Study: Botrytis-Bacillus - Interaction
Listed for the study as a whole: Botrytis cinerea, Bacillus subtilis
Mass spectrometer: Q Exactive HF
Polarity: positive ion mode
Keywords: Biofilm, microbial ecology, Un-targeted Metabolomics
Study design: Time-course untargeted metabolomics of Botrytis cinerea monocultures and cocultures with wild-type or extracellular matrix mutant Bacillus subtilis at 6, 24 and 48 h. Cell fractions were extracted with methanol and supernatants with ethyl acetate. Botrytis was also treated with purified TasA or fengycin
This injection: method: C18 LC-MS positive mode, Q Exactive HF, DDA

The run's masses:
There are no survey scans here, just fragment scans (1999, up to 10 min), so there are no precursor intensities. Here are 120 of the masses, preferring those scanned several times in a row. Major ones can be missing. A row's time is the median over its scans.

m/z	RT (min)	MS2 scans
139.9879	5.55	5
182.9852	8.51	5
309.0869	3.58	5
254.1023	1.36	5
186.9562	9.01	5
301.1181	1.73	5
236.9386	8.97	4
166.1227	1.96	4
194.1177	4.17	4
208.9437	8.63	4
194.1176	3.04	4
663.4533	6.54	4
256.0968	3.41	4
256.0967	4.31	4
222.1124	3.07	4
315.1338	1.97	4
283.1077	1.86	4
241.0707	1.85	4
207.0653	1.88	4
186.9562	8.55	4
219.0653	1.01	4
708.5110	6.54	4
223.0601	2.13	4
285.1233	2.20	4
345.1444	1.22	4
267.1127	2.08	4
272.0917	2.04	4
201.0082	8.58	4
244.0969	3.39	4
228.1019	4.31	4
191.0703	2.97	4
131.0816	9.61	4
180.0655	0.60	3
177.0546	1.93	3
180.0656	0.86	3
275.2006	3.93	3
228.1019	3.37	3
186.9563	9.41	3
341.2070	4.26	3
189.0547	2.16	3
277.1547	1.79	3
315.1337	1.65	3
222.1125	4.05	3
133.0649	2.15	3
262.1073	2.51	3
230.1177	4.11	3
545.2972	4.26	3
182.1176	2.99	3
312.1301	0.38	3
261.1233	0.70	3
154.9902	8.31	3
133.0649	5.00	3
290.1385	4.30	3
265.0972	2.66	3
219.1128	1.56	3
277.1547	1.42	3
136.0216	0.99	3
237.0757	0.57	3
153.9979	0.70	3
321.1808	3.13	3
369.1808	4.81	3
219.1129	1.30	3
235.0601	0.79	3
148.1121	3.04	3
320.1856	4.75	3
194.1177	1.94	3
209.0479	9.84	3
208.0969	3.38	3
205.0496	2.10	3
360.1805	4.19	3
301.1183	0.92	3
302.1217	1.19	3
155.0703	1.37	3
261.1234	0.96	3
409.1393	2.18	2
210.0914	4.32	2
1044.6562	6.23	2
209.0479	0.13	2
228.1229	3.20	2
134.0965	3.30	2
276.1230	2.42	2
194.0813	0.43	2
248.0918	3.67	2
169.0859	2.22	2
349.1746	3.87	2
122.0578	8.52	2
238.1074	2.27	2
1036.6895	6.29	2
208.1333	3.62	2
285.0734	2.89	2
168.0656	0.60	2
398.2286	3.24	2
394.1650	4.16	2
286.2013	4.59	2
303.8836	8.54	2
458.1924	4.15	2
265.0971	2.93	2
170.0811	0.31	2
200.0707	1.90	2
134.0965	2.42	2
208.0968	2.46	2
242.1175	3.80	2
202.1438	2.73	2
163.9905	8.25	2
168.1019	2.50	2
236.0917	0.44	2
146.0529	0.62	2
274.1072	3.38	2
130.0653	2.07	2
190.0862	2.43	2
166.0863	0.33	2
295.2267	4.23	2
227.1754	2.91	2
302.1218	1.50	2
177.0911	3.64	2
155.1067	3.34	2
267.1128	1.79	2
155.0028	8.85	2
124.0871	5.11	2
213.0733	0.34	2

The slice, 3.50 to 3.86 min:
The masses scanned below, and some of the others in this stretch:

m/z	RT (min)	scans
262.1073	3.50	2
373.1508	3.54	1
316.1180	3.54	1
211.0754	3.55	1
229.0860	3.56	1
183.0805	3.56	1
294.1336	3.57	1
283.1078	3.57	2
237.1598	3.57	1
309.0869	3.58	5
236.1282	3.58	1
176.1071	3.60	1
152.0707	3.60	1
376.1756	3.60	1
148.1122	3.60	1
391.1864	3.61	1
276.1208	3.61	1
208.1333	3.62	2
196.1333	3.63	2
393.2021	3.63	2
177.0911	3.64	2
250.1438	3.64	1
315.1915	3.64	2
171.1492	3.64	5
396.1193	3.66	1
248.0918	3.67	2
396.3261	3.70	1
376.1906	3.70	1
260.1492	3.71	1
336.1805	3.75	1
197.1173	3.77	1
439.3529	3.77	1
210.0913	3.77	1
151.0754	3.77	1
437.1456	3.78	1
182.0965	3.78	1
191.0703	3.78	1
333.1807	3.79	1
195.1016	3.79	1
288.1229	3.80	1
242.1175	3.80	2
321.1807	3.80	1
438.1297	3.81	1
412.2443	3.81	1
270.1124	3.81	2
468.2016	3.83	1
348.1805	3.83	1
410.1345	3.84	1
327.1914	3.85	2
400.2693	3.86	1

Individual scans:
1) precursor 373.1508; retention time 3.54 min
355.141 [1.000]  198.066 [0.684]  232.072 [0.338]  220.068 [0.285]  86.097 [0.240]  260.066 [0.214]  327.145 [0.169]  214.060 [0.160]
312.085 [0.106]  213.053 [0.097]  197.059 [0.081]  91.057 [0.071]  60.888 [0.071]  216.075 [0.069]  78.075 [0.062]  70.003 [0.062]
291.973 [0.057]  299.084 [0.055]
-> Composition C18H21N4O5+; not identified further. (p = 0.99). Class: Carboxylic acids and derivatives.
Fragment ions: 355.141: C18H19N4O4+; 312.085: C15H12N4O4+•; 232.072: C11H10N3O3+; 198.066: C11H8N3O+; 86.097: C5H12N+

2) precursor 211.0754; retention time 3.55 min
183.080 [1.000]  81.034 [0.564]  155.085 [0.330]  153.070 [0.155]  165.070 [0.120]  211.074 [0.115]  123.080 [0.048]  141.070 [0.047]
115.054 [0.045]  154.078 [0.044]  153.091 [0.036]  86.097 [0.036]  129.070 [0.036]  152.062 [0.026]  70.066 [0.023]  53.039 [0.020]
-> Composition C14H11O2+; not identified further. (p = 1.00).
Fragment ions: 211.074: C14H11O2+ (precursor); 183.080: C13H11O+; 165.070: C13H9+; 155.085: C12H11+; 153.070: C12H9+; 141.070: C11H9+; 115.054: C9H7+; 81.034: C5H5O+

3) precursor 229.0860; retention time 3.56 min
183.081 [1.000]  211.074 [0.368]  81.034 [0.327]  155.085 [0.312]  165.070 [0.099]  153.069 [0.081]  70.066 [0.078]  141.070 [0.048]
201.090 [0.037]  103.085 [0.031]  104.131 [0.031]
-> Ion C14H13O3+, likely [M+H]+ of C14H12O3; structure open. (p = 0.89).
Fragment ions: 183.081: C13H11O+; 165.070: C13H9+; 155.085: C12H11+; 153.069: C12H9+; 141.070: C11H9+; 81.034: C5H5O+

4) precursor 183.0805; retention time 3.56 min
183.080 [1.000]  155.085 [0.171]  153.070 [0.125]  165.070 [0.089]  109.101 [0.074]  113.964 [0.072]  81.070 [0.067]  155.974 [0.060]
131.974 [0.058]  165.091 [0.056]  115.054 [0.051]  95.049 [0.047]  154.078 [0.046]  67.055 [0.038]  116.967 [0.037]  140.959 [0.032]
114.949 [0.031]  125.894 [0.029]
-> Composition C13H11O+; not identified further. Possibly formed in the source.

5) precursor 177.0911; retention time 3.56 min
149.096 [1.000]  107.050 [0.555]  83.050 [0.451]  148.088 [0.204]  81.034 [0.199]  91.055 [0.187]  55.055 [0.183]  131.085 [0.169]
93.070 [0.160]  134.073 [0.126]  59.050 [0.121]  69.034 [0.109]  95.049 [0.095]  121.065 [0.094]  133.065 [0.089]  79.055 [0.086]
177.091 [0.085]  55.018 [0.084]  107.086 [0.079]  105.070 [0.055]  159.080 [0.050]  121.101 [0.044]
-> Composition C11H13O2+; not identified further. (p = 0.99).
Fragment ions: 177.091: C11H13O2+ (precursor); 149.096: C10H13O+; 148.088: C10H12O+•; 134.073: C9H10O+•; 133.065: C9H9O+; 131.085: C10H11+; 121.101: C9H13+; 121.065: C8H9O+; 107.086: C8H11+; 107.050: C7H7O+; 105.070: C8H9+; 95.049: C6H7O+; 93.070: C7H9+; 91.055: C7H7+; 83.050: C5H7O+; 81.034: C5H5O+; 79.055: C6H7+; 69.034: C4H5O+; 59.050: C3H7O+; 55.055: C4H7+; 55.018: C3H3O+

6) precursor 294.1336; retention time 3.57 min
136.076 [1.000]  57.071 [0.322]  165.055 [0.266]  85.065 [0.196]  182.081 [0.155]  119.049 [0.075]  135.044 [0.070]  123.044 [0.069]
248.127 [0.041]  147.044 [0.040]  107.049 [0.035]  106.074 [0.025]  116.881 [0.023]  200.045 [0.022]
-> Ion C15H20NO5+, likely [M+H]+ of C15H19NO5; structure open. (p = 0.99). Class: Carboxylic acids and derivatives.
Fragment ions: 182.081: C9H12NO3+; 165.055: C9H9O3+; 136.076: C8H10NO+; 135.044: C8H7O2+; 123.044: C7H7O2+; 119.049: C8H7O+; 85.065: C5H9O+; 57.071: C4H9+

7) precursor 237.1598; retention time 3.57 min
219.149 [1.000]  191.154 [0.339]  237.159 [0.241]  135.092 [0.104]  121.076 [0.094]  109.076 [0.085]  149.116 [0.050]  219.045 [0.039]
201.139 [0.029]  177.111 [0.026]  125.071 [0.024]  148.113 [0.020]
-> Ion C13H21N2O2+, likely [M+H]+ of C13H20N2O2; structure open. (p = 0.93).
Fragment ions: 237.159: C13H21N2O2+ (precursor); 219.149: C13H19N2O+; 191.154: C12H19N2+; 135.092: C8H11N2+; 121.076: C7H9N2+; 109.076: C6H9N2+

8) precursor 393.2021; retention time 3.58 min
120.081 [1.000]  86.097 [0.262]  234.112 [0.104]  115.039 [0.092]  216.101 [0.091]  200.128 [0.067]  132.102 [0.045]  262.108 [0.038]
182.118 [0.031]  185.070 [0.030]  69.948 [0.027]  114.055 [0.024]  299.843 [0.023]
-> Ion C20H29N2O6+, likely [M+H]+ of C20H28N2O6; structure open. (p = 0.99). Class: Carboxylic acids and derivatives.
Fragment ions: 200.128: C10H18NO3+; 132.102: C6H14NO2+; 120.081: C8H10N+; 115.039: C5H7O3+; 86.097: C5H12N+
Candidates for C20H28N2O6 [M+H]+, with the chance of each: CC(C)CC(NC(=O)C(Cc1ccccc1)NC(=O)CCCC(=O)O)C(=O)O (in silico) 16%; not listed 84%

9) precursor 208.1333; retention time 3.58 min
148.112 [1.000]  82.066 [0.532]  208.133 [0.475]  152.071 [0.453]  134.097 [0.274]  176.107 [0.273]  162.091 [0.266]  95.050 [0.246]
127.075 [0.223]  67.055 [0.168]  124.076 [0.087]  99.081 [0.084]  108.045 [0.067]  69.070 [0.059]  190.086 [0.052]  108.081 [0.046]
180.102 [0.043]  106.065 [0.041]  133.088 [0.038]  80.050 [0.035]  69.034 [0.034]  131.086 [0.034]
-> Composition C12H18NO2+; not identified further. (p = 0.99).
Fragment ions: 208.133: C12H18NO2+ (precursor); 180.102: C10H14NO2+; 176.107: C11H14NO+; 162.091: C10H12NO+; 152.071: C8H10NO2+; 148.112: C10H14N+; 134.097: C9H12N+; 127.075: C7H11O2+; 124.076: C7H10NO+; 108.081: C7H10N+; 108.045: C6H6NO+; 106.065: C7H8N+; 99.081: C6H11O+; 95.050: C6H7O+; 82.066: C5H8N+; 69.070: C5H9+; 67.055: C5H7+

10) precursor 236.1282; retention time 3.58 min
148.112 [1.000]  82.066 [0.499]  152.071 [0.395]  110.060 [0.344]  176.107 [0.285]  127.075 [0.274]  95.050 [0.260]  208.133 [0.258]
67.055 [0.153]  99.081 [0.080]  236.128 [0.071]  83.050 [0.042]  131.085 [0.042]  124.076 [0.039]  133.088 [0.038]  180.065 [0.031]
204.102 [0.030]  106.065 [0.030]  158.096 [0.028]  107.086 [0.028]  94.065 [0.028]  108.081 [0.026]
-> Ion C13H18NO3+, likely [M+H]+ of C13H17NO3; structure open. (p = 0.85).
Fragment ions: 236.128: C13H18NO3+ (precursor); 208.133: C12H18NO2+; 176.107: C11H14NO+; 152.071: C8H10NO2+; 148.112: C10H14N+; 131.085: C10H11+; 127.075: C7H11O2+; 110.060: C6H8NO+; 99.081: C6H11O+; 95.050: C6H7O+; 83.050: C5H7O+; 82.066: C5H8N+; 67.055: C5H7+

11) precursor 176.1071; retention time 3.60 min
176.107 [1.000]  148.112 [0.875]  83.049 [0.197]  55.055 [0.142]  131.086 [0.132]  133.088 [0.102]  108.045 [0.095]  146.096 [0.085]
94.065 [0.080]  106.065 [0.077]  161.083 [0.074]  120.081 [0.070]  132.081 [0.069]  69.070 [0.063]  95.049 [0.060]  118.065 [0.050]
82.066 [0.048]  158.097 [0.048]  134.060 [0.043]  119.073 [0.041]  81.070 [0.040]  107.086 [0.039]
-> Composition C11H14NO+; not identified further. (p = 0.99).
Fragment ions: 176.107: C11H14NO+ (precursor); 158.097: C11H12N+; 148.112: C10H14N+; 146.096: C10H12N+; 134.060: C8H8NO+; 132.081: C9H10N+; 131.086: C10H11+; 120.081: C8H10N+; 118.065: C8H8N+; 108.045: C6H6NO+; 107.086: C8H11+; 106.065: C7H8N+; 95.049: C6H7O+; 94.065: C6H8N+; 83.049: C5H7O+; 82.066: C5H8N+; 81.070: C6H9+; 69.070: C5H9+; 55.055: C4H7+

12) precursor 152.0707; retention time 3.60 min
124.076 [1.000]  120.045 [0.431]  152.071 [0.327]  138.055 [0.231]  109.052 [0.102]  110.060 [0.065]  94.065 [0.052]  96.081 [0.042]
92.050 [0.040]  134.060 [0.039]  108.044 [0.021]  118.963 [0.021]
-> Composition C8H10NO2+; not identified further. (p = 1.00).
Fragment ions: 152.071: C8H10NO2+ (precursor); 138.055: C7H8NO2+; 124.076: C7H10NO+; 120.045: C7H6NO+; 110.060: C6H8NO+; 109.052: C6H7NO+•; 96.081: C6H10N+; 94.065: C6H8N+; 92.050: C6H6N+

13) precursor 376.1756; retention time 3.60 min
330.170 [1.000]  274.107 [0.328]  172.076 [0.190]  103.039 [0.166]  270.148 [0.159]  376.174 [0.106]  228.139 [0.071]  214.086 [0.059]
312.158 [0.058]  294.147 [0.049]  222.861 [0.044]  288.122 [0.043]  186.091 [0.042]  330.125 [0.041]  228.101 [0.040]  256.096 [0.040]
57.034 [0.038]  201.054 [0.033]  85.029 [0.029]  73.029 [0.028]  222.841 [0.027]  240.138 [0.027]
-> Ion C20H26NO6+, likely [M+H]+ of C20H25NO6; structure open. (p = 0.96).
Fragment ions: 376.174: C20H26NO6+ (precursor); 330.170: C19H24NO4+; 274.107: C15H16NO4+; 228.139: C15H18NO+; 214.086: C13H12NO2+; 186.091: C12H12NO+; 172.076: C11H10NO+; 103.039: C4H7O3+

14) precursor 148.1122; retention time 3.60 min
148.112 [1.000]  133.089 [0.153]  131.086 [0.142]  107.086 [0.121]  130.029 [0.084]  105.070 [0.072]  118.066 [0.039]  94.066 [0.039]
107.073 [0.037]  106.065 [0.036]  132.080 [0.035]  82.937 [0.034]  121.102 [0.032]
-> Composition C10H14N+; not identified further. (p = 1.00).
Fragment ions: 148.112: C10H14N+ (precursor); 133.089: C9H11N+•; 132.080: C9H10N+; 131.086: C10H11+; 121.102: C9H13+; 118.066: C8H8N+; 107.086: C8H11+; 107.073: C7H9N+•; 106.065: C7H8N+; 105.070: C8H9+; 94.066: C6H8N+

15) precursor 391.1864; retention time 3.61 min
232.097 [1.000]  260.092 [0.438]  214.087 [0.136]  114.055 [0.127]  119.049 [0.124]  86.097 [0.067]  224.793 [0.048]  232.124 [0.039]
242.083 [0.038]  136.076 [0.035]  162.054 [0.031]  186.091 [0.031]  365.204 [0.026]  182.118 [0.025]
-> Ion C20H27N2O6+, likely [M+H]+ of C20H26N2O6; structure open. (p = 0.95). Class: Carboxylic acids and derivatives.
Fragment ions: 260.092: C14H14NO4+; 232.097: C13H14NO3+; 214.087: C13H12NO2+; 119.049: C8H7O+; 114.055: C5H8NO2+; 86.097: C5H12N+

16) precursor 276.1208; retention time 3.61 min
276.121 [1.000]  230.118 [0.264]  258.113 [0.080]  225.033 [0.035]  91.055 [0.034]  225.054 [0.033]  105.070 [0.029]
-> Composition C13H19NNaO4+; not identified further. This ion alone may not settle the call.

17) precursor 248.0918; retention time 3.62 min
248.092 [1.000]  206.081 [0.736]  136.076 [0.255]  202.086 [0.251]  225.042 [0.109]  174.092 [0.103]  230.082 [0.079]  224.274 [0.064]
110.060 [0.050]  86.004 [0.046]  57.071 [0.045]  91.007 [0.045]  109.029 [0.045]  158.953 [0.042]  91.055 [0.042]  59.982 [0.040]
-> Composition C13H14NO4+; not identified further. (p = 1.00).
Fragment ions: 248.092: C13H14NO4+ (precursor); 230.082: C13H12NO3+; 206.081: C11H12NO3+; 202.086: C12H12NO2+; 174.092: C11H12NO+; 136.076: C8H10NO+; 110.060: C6H8NO+; 109.029: C6H5O2+; 91.055: C7H7+; 57.071: C4H9+

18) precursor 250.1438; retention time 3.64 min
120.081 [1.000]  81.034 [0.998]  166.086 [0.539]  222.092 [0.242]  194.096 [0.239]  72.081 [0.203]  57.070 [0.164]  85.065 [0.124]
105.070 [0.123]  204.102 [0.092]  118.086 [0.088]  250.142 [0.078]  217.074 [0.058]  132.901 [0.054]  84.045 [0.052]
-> Composition C14H20NO3+; not identified further. (p = 1.00).
Fragment ions: 250.142: C14H20NO3+ (precursor); 204.102: C12H14NO2+; 166.086: C9H12NO2+; 120.081: C8H10N+; 118.086: C5H12NO2+; 105.070: C8H9+; 85.065: C5H9O+; 84.045: C4H6NO+; 81.034: C5H5O+; 72.081: C4H10N+; 57.070: C4H9+

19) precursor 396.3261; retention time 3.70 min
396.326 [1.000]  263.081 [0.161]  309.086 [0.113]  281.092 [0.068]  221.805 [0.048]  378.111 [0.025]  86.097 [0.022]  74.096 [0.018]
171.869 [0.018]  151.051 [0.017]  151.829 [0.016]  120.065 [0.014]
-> By mass alone: 120.065 C4H10NO3+, 86.097 C5H12N+, 74.096 C4H12N+.

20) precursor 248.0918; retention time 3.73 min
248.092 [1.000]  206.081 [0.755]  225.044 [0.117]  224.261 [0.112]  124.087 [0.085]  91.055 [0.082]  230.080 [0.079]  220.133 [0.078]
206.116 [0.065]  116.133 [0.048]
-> Composition C13H14NO4+; not identified further. This scan alone may not settle the call. (p = 0.98).
Fragment ions: 248.092: C13H14NO4+ (precursor); 206.081: C11H12NO3+; 91.055: C7H7+

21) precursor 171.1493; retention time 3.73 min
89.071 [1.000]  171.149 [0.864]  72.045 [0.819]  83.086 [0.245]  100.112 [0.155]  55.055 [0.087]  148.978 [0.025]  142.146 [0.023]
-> Ion C9H19N2O+, likely [M+H]+ of C9H18N2O; structure open. (p = 0.90).
Fragment ions: 171.149: C9H19N2O+ (precursor); 100.112: C6H14N+; 89.071: C3H9N2O+; 83.086: C6H11+; 72.045: C3H6NO+; 55.055: C4H7+
Candidates for C9H18N2O [M+H]+, with the chance of each: 3-Cyclohexyl-1,1-dimethylurea, CN(C)C(=O)NC1CCCCC1 28%; not listed 72%

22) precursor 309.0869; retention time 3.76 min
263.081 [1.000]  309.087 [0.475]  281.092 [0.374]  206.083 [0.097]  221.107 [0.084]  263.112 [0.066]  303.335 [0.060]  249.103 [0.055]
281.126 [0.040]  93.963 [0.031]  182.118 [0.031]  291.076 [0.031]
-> [M+H]+ of C17H12N2O4; best candidate, uncertain: Flazin, O=C(O)c1cc2c([nH]c3ccccc32)c(-c2ccc(CO)o2)n1. (p = 0.58). Class: Harmala alkaloids.
Fragment ions: 309.087: C17H13N2O4+ (precursor); 281.092: C16H13N2O3+; 263.081: C16H11N2O2+; 221.107: C15H13N2+
Candidates for C17H12N2O4 [M+H]+, with the chance of each: Flazin, O=C(O)c1cc2c([nH]c3ccccc32)c(-c2ccc(CO)o2)n1 58%; not listed 42%

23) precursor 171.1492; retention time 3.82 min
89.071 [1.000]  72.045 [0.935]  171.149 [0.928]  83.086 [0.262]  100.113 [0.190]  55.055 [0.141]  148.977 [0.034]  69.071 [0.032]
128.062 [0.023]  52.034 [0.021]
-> Ion C9H19N2O+, likely [M+H]+ of C9H18N2O; structure open. (p = 0.90).
Fragment ions: 171.149: C9H19N2O+ (precursor); 100.113: C6H14N+; 89.071: C3H9N2O+; 83.086: C6H11+; 72.045: C3H6NO+; 55.055: C4H7+
Candidates for C9H18N2O [M+H]+, with the chance of each: 3-Cyclohexyl-1,1-dimethylurea, CN(C)C(=O)NC1CCCCC1 28%; not listed 72%

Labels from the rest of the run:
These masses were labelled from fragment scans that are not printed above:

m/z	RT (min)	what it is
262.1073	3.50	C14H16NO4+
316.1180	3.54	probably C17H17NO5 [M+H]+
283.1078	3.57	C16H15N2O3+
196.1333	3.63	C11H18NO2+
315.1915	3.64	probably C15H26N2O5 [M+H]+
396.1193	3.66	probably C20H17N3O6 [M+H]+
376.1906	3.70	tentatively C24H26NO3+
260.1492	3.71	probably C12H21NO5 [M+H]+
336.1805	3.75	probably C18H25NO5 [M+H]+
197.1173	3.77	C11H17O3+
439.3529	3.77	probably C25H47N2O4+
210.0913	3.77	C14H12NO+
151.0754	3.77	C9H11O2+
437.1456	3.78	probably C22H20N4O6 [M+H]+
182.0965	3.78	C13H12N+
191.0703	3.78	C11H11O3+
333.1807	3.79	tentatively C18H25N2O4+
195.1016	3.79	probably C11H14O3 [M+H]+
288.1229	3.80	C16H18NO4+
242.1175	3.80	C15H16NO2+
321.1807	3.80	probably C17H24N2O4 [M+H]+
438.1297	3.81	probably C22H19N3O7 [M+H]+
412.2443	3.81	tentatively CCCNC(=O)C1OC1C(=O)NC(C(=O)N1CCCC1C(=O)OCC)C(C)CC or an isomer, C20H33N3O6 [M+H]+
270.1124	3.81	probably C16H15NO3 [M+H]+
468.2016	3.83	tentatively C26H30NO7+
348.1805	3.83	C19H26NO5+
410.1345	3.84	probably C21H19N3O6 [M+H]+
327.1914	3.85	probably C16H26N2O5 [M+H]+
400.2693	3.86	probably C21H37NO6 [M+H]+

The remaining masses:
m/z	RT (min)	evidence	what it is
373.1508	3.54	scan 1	C18H21N4O5+
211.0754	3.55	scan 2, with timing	probably [M+H-H2O]+ of the molecule that gives 229.0860 (C14H12O3)
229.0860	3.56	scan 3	probably C14H12O3 [M+H]+
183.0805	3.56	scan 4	probably C13H11O+
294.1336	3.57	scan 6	probably C15H19NO5 [M+H]+
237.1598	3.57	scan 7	probably C13H20N2O2 [M+H]+
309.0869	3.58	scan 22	tentatively Flazin, C17H12N2O4 [M+H]+
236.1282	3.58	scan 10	probably C13H17NO3 [M+H]+
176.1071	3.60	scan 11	C11H14NO+
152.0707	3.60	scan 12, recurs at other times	C8H10NO2+ (perhaps background, or a peak's tail)
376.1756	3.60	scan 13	probably C20H25NO6 [M+H]+
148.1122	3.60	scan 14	C10H14N+
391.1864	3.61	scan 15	probably C20H26N2O6 [M+H]+
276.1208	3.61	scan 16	probably C13H19NNaO4+
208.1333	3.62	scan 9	C12H18NO2+
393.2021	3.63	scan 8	probably C20H28N2O6 [M+H]+
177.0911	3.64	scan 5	C11H13O2+
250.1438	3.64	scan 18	C14H20NO3+
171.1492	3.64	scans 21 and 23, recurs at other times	probably C9H18N2O [M+H]+ (perhaps background, or a peak's tail)
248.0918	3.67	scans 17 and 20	C13H14NO4+
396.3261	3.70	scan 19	not assigned

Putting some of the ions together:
- At 3.56 min, 2 masses probably come from one molecule, C14H12O3: 229.0860 [M+H]+ and 211.0754 [M+H-H2O]+.